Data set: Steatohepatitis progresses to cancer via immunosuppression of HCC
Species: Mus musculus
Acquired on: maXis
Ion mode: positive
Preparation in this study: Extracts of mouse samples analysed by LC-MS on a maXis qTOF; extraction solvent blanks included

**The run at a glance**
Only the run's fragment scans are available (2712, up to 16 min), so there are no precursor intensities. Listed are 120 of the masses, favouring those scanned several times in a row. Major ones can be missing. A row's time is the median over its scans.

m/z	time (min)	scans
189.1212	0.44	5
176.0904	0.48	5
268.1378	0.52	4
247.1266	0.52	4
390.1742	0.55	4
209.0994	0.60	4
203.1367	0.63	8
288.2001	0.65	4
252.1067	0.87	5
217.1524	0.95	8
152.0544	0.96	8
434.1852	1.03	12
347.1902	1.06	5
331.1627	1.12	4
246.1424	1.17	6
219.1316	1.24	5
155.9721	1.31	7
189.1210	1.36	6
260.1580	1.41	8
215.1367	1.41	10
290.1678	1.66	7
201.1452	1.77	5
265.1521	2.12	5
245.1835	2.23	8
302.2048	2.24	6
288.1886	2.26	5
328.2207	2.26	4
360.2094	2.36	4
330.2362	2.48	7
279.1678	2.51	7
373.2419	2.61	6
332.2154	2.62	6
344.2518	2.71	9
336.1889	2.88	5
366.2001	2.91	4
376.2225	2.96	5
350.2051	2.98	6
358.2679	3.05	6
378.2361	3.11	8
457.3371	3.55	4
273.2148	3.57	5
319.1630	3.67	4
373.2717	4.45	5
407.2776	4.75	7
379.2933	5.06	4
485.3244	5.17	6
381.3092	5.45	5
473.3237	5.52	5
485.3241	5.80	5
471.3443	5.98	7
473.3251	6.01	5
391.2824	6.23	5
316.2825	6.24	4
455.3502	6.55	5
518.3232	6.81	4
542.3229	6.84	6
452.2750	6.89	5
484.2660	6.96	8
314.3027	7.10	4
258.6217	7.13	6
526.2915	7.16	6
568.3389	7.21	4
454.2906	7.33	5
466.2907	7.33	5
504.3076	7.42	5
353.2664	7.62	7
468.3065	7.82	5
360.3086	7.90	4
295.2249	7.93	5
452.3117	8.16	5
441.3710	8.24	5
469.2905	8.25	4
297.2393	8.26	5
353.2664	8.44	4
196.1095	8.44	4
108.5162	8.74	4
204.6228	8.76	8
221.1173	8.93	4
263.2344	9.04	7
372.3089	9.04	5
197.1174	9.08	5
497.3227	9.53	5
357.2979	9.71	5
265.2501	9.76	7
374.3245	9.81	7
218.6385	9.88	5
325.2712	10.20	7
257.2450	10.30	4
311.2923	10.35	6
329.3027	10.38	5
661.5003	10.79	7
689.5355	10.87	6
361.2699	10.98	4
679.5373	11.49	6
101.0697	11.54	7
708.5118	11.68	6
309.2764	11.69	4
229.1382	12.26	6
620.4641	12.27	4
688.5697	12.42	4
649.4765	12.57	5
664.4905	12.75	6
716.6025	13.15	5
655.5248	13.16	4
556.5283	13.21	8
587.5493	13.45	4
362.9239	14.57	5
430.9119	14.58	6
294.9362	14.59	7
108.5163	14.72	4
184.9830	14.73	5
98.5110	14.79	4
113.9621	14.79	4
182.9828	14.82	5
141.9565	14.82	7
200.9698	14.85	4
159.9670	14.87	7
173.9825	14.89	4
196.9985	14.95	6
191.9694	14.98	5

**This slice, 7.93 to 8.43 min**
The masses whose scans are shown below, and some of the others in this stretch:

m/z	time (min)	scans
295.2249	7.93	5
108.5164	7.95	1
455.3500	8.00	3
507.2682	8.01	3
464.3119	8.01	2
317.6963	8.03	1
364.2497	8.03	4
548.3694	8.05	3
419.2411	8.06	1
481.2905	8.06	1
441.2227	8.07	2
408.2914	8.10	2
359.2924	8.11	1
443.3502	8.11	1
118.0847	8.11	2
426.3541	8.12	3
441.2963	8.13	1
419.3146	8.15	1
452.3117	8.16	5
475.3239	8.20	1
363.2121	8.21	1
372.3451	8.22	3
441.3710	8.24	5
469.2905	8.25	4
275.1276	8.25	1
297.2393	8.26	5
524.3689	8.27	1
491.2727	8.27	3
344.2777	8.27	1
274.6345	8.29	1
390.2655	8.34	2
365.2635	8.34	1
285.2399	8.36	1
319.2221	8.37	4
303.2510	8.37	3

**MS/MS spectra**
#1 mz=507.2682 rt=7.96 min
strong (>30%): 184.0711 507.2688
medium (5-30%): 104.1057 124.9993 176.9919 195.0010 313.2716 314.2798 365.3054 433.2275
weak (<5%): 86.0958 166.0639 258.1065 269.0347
Low-mass fragments fit 104.1057 C5H14NO+, 86.0958 C5H12N+. Often a marker: 104.1057 (choline); isomers are possible.

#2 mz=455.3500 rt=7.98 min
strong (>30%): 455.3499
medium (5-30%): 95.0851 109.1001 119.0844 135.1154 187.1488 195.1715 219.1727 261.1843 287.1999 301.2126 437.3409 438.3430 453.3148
Likely formula C30H46O3 ([M+H]+, ion C30H47O3+). Class: Prenol lipids.
Peaks: m/z 95.0851 C7H11+ | m/z 109.1001 C8H13+ | m/z 119.0844 C9H11+ | m/z 135.1154 C10H15+ | m/z 195.1715 C13H23O+ | m/z 219.1727 C15H23O+ | m/z 261.1843 C17H25O2+ | m/z 287.1999 C19H27O2+ | m/z 301.2126 C20H29O2+ | m/z 437.3409 C30H45O2+ loss of H2O | m/z 455.3499 precursor

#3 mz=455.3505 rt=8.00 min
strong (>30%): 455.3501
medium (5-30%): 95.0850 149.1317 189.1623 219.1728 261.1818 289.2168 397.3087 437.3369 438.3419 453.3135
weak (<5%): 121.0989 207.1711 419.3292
Likely formula C30H46O3 ([M+H]+, ion C30H47O3+). Class: Prenol lipids.
Peaks: m/z 95.0850 C7H11+ | m/z 121.0989 C9H13+ | m/z 149.1317 C11H17+ | m/z 189.1623 C14H21+ | m/z 207.1711 C14H23O+ | m/z 219.1728 C15H23O+ | m/z 261.1818 C17H25O2+ | m/z 397.3087 C27H41O2+ loss of C3H6O | m/z 419.3292 C30H43O+ loss of 2 H2O | m/z 437.3369 C30H45O2+ loss of H2O | m/z 455.3501 precursor

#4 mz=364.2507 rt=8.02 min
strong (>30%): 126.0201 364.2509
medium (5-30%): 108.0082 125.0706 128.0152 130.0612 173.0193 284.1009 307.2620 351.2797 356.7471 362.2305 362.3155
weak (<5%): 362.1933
[M+H]+ of C18H37NO4S; a weak lead is Tau-C16:0, CCCCCCCCCCCCCCCC(=O)NCCS(=O)(=O)O or something close to it. Class: Fatty Acyls.
Peaks: m/z 126.0201 C2H8NO3S+ | m/z 128.0152 C5H6NOS+ | m/z 364.2509 precursor
Possible structures for C18H37NO4S [M+H]+ (probability): Tau-C16:0, CCCCCCCCCCCCCCCC(=O)NCCS(=O)(=O)O: 0.43 | not listed: 0.57

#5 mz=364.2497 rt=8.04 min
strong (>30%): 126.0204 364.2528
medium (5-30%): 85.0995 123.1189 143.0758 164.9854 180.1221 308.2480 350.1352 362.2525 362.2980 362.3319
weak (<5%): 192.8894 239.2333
[M+H]+ of C18H37NO4S; probably Tau-C16:0, CCCCCCCCCCCCCCCC(=O)NCCS(=O)(=O)O or a near isomer. Class: Fatty Acyls.
Peaks: m/z 85.0995 C6H13+ | m/z 126.0204 C2H8NO3S+ | m/z 180.1221 C7H18NO4+ | m/z 239.2333 C16H31O+
Possible structures for C18H37NO4S [M+H]+ (probability): Tau-C16:0, CCCCCCCCCCCCCCCC(=O)NCCS(=O)(=O)O: 0.32 | not listed: 0.68

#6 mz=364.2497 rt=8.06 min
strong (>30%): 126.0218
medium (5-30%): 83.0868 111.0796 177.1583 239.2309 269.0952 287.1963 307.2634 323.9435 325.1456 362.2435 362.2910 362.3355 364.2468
[M+H]+ of C18H37NO4S; probably Tau-C16:0, CCCCCCCCCCCCCCCC(=O)NCCS(=O)(=O)O or a near isomer.

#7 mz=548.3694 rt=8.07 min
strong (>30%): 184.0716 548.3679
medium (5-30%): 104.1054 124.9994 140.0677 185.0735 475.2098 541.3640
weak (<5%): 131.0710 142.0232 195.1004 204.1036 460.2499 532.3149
Lipid: LPC 20:2 (C28H54NO7P, [M+H]+).
Peaks: m/z 104.1054 C5H14NO+ | m/z 124.9994 C2H6O4P+ | m/z 140.0677 C7H10NO2+ | m/z 184.0716 C5H15NO4P+ | m/z 195.1004 C11H15O3+ | m/z 548.3679 precursor

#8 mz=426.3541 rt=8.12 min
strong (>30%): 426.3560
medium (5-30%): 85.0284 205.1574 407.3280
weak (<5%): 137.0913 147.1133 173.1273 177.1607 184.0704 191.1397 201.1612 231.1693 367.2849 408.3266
Lipid: CAR 18:1 (C25H47NO4, [M+H]+).
Peaks: m/z 85.0284 C4H5O2+ | m/z 177.1607 C13H21+ | m/z 191.1397 C13H19O+ | m/z 201.1612 C15H21+ | m/z 205.1574 C14H21O+ | m/z 426.3560 precursor

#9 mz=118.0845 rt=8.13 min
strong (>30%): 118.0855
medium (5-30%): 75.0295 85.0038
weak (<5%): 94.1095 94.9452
Composition C5H12NO2+; not identified further. This scan alone may not settle the call.

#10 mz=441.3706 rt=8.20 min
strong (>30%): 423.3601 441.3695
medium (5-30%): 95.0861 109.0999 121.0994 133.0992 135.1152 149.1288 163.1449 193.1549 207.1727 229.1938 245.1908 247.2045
Composition C30H49O2+; not identified further.
Peaks: m/z 95.0861 C7H11+ | m/z 109.0999 C8H13+ | m/z 121.0994 C9H13+ | m/z 133.0992 C10H13+ | m/z 135.1152 C10H15+ | m/z 207.1727 C14H23O+ | m/z 229.1938 C17H25+ | m/z 247.2045 C17H27O+ | m/z 423.3601 C30H47O+ loss of H2O | m/z 441.3695 precursor
Possible structures (probability): Soyaspongenol C, CC1(C)C=CC2(C)CCC3(C)C(=CCC4C5(C)CCC(O)C(C)(CO)C5CCC43C)C2C1 as [M+H]+: 0.41 | CC1C(=O)CCC2C1(C)CCC1C2(C)CCC2(C)C3CC(C)(CO)CCC3(CO)CCC12C as [M+H-H2O]+: 0.04 | allobetulone, CC1(C)CCC23CCC4(C)C(CCC5C6(C)CCC(=O)C(C)(C)C6CCC54C)C2C1OC3 as [M+H]+: 0.03 | not listed: 0.52

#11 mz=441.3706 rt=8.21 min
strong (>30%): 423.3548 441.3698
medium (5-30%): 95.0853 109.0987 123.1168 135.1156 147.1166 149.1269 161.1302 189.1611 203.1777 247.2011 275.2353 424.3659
Composition C30H49O2+; not identified further.
Peaks: m/z 95.0853 C7H11+ | m/z 109.0987 C8H13+ | m/z 123.1168 C9H15+ | m/z 135.1156 C10H15+ | m/z 147.1166 C11H15+ | m/z 161.1302 C12H17+ | m/z 189.1611 C14H21+ | m/z 203.1777 C15H23+ | m/z 247.2011 C17H27O+ | m/z 275.2353 C19H31O+ | m/z 423.3548 C30H47O+ loss of H2O | m/z 441.3698 precursor

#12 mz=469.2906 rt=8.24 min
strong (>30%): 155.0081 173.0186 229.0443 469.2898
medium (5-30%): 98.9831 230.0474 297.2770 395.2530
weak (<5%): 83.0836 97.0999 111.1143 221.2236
Lipid LPG O-16:1 (C22H45O8P, [M+H]+); chains and positions are not fixed.
Peaks: m/z 98.9831 H4O4P+ | m/z 155.0081 C3H8O5P+ | m/z 173.0186 C3H10O6P+ | m/z 229.0443 C6H14O7P+ | m/z 297.2770 C19H37O2+ | m/z 395.2530 C19H40O6P+ loss of C3H6O2 | m/z 469.2898 precursor

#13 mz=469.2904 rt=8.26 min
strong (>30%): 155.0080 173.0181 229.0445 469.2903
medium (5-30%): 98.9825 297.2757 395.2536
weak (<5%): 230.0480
Lipid LPG O-16:1 (C22H45O8P, [M+H]+); chains and positions are not fixed.
Peaks: m/z 98.9825 H4O4P+ | m/z 155.0080 C3H8O5P+ | m/z 173.0181 C3H10O6P+ | m/z 229.0445 C6H14O7P+ | m/z 297.2757 C19H37O2+ | m/z 395.2536 C19H40O6P+ loss of C3H6O2 | m/z 469.2903 precursor

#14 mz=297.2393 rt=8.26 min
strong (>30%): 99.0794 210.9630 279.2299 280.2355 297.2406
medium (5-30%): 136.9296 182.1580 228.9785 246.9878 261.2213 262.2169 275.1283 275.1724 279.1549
Composition C18H33O3+; not identified further. This scan alone may not settle the call.

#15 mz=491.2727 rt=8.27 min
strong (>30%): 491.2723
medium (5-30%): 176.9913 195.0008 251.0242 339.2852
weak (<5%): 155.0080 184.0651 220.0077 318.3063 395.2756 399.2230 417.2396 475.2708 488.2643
Elutes with scan 12, and the two masses fit one molecule, C22H45O8P, as [M+H]+ there and [M+Na]+ here. That would make the ion C22H45NaO8P+.
Peaks: m/z 195.0008 C3H9NaO6P+ | m/z 395.2756 C21H40NaO5+ loss of CH5O3P | m/z 491.2723 precursor

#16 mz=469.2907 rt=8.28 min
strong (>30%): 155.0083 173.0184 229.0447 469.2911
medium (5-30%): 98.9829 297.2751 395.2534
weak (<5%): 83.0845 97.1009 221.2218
Lipid LPG O-16:1 (C22H45O8P, [M+H]+); chains and positions are not fixed.
Peaks: m/z 98.9829 H4O4P+ | m/z 155.0083 C3H8O5P+ | m/z 173.0184 C3H10O6P+ | m/z 229.0447 C6H14O7P+ | m/z 297.2751 C19H37O2+ | m/z 395.2534 C19H40O6P+ loss of C3H6O2 | m/z 469.2911 precursor

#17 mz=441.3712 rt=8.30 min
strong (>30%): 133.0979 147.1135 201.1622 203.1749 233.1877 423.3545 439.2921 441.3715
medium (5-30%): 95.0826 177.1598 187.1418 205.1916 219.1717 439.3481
Composition C30H49O2+; not identified further.

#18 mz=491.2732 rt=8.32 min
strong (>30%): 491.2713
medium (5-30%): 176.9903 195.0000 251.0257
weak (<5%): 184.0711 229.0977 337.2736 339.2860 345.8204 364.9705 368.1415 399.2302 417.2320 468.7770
Comes out with scan 12, and the two masses fit one molecule, C22H45O8P, as [M+H]+ there and [M+Na]+ here. Tentatively the lipid LPG O-16:1 (C22H45O8P, [M+Na]+). This scan alone may not settle the call.
Peaks: m/z 176.9903 C3H7NaO5P+ | m/z 195.0000 C3H9NaO6P+ | m/z 337.2736 C21H37O3+ | m/z 491.2713 precursor

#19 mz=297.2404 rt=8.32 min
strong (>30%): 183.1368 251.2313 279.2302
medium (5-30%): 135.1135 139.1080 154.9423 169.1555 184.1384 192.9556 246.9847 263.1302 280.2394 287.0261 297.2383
Best ion formula, uncertain: C18H33O3+.
Peaks: m/z 169.1555 C11H21O+ | m/z 183.1368 C11H19O2+ | m/z 279.2302 C18H31O2+ loss of H2O | m/z 297.2383 precursor

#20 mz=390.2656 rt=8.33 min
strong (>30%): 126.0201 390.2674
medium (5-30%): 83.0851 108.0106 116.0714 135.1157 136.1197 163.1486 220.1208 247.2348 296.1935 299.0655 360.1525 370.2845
Likely the lipid FA 18:1 amide of taurine (C20H39NO4S, [M+H]+).
Peaks: m/z 83.0851 C6H11+ | m/z 108.0106 C2H6NO2S+ | m/z 126.0201 C2H8NO3S+ | m/z 135.1157 C10H15+ | m/z 390.2674 precursor

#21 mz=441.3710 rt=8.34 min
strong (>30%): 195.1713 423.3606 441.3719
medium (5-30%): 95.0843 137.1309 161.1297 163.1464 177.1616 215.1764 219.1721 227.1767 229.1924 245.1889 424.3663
Composition C30H49O2+; not identified further. Class: Prenol lipids.
Peaks: m/z 95.0843 C7H11+ | m/z 137.1309 C10H17+ | m/z 161.1297 C12H17+ | m/z 163.1464 C12H19+ | m/z 177.1616 C13H21+ | m/z 195.1713 C13H23O+ | m/z 215.1764 C16H23+ | m/z 219.1721 C15H23O+ | m/z 227.1767 C17H23+ | m/z 229.1924 C17H25+ | m/z 245.1889 C17H25O+ | m/z 423.3606 C30H47O+ loss of H2O | m/z 441.3719 precursor

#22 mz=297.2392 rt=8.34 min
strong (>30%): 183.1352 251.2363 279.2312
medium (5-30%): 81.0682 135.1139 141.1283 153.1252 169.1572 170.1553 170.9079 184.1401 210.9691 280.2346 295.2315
Likely formula C18H32O3 ([M+H]+, ion C18H33O3+).
Peaks: m/z 81.0682 C6H9+ | m/z 153.1252 C10H17O+ | m/z 169.1572 C11H21O+ | m/z 183.1352 C11H19O2+ | m/z 251.2363 C17H31O+ loss of CH2O2 | m/z 279.2312 C18H31O2+ loss of H2O

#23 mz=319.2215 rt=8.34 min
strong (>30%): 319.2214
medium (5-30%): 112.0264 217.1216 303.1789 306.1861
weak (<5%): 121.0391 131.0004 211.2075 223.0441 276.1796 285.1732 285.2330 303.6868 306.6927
Composition C18H32NaO3+; not identified further. This ion alone may not settle the call.

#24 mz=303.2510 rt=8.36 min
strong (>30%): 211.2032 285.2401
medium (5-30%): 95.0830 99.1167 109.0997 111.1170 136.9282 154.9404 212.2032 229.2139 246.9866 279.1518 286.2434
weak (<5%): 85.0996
Tentatively the lipid MG 14:0 (C17H34O4, [M+H]+).
Peaks: m/z 85.0996 C6H13+ | m/z 99.1167 C7H15+ | m/z 109.0997 C8H13+ | m/z 111.1170 C8H15+ | m/z 211.2032 C14H27O+ loss of C3H8O3 | m/z 229.2139 C14H29O2+ loss of C3H6O2 | m/z 285.2401 C17H33O3+ loss of H2O

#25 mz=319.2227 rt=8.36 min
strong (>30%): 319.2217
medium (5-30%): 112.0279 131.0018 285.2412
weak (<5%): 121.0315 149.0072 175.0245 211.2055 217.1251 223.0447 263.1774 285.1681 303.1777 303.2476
Best ion formula, uncertain: C20H31O3+. This scan alone may not settle the call.

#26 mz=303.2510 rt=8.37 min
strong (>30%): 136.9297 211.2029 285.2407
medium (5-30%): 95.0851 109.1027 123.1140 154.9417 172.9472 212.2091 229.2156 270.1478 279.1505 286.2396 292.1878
Tentatively the lipid MG 14:0 (C17H34O4, [M+H]+). This scan alone may not settle the call.
Peaks: m/z 95.0851 C7H11+ | m/z 211.2029 C14H27O+ loss of C3H8O3 | m/z 229.2156 C14H29O2+ loss of C3H6O2 | m/z 285.2407 C17H33O3+ loss of H2O

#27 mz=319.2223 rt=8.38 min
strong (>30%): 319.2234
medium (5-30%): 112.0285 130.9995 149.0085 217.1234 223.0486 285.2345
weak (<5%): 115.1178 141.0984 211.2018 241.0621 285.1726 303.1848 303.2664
Best ion formula, uncertain: C20H31O3+. This scan alone may not settle the call.

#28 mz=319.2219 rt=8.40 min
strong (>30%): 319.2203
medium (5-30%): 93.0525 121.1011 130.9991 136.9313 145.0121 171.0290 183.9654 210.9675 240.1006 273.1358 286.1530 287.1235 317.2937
Best ion formula, uncertain: C20H31O3+. This scan alone may not settle the call.

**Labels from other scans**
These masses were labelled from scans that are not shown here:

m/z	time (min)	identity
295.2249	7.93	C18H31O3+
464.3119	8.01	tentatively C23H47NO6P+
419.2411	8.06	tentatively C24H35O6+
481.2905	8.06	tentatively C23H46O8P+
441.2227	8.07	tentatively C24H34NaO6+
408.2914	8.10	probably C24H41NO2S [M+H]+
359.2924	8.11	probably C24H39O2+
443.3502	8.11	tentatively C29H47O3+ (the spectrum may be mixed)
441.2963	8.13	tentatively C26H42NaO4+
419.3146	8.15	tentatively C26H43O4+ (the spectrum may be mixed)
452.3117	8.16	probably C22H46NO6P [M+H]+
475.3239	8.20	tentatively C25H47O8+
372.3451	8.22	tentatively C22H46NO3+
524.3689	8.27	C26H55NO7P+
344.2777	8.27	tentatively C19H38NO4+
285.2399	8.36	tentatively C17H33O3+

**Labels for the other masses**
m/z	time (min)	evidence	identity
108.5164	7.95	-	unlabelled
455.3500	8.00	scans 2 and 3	probably C30H46O3 [M+H]+
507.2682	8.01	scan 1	unlabelled
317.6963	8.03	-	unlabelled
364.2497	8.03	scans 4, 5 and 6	likely Tau-C16:0 or an isomer, C18H37NO4S [M+H]+
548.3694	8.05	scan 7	LPC 20:2, C28H54NO7P [M+H]+
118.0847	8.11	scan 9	probably C5H12NO2+
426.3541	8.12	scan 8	CAR 18:1, C25H47NO4 [M+H]+
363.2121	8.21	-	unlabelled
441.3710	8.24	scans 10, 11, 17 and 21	C30H49O2+
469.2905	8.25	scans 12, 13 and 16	LPG O-16:1, C22H45O8P [M+H]+
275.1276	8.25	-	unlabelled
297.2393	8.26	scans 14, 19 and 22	probably C18H32O3 [M+H]+
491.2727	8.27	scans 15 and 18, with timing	probably [M+Na]+ of the molecule that gives 469.2905 (LPG O-16:1)
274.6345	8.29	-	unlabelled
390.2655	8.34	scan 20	likely FA 18:1 amide of taurine, C20H39NO4S [M+H]+
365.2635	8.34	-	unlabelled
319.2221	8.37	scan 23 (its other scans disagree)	probably C18H32NaO3+
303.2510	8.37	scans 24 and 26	tentatively MG 14:0, C17H34O4 [M+H]+

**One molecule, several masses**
- At 8.25 min, 2 masses probably come from one molecule, LPG O-16:1 (C22H45O8P): 469.2905 [M+H]+ and 491.2727 [M+Na]+.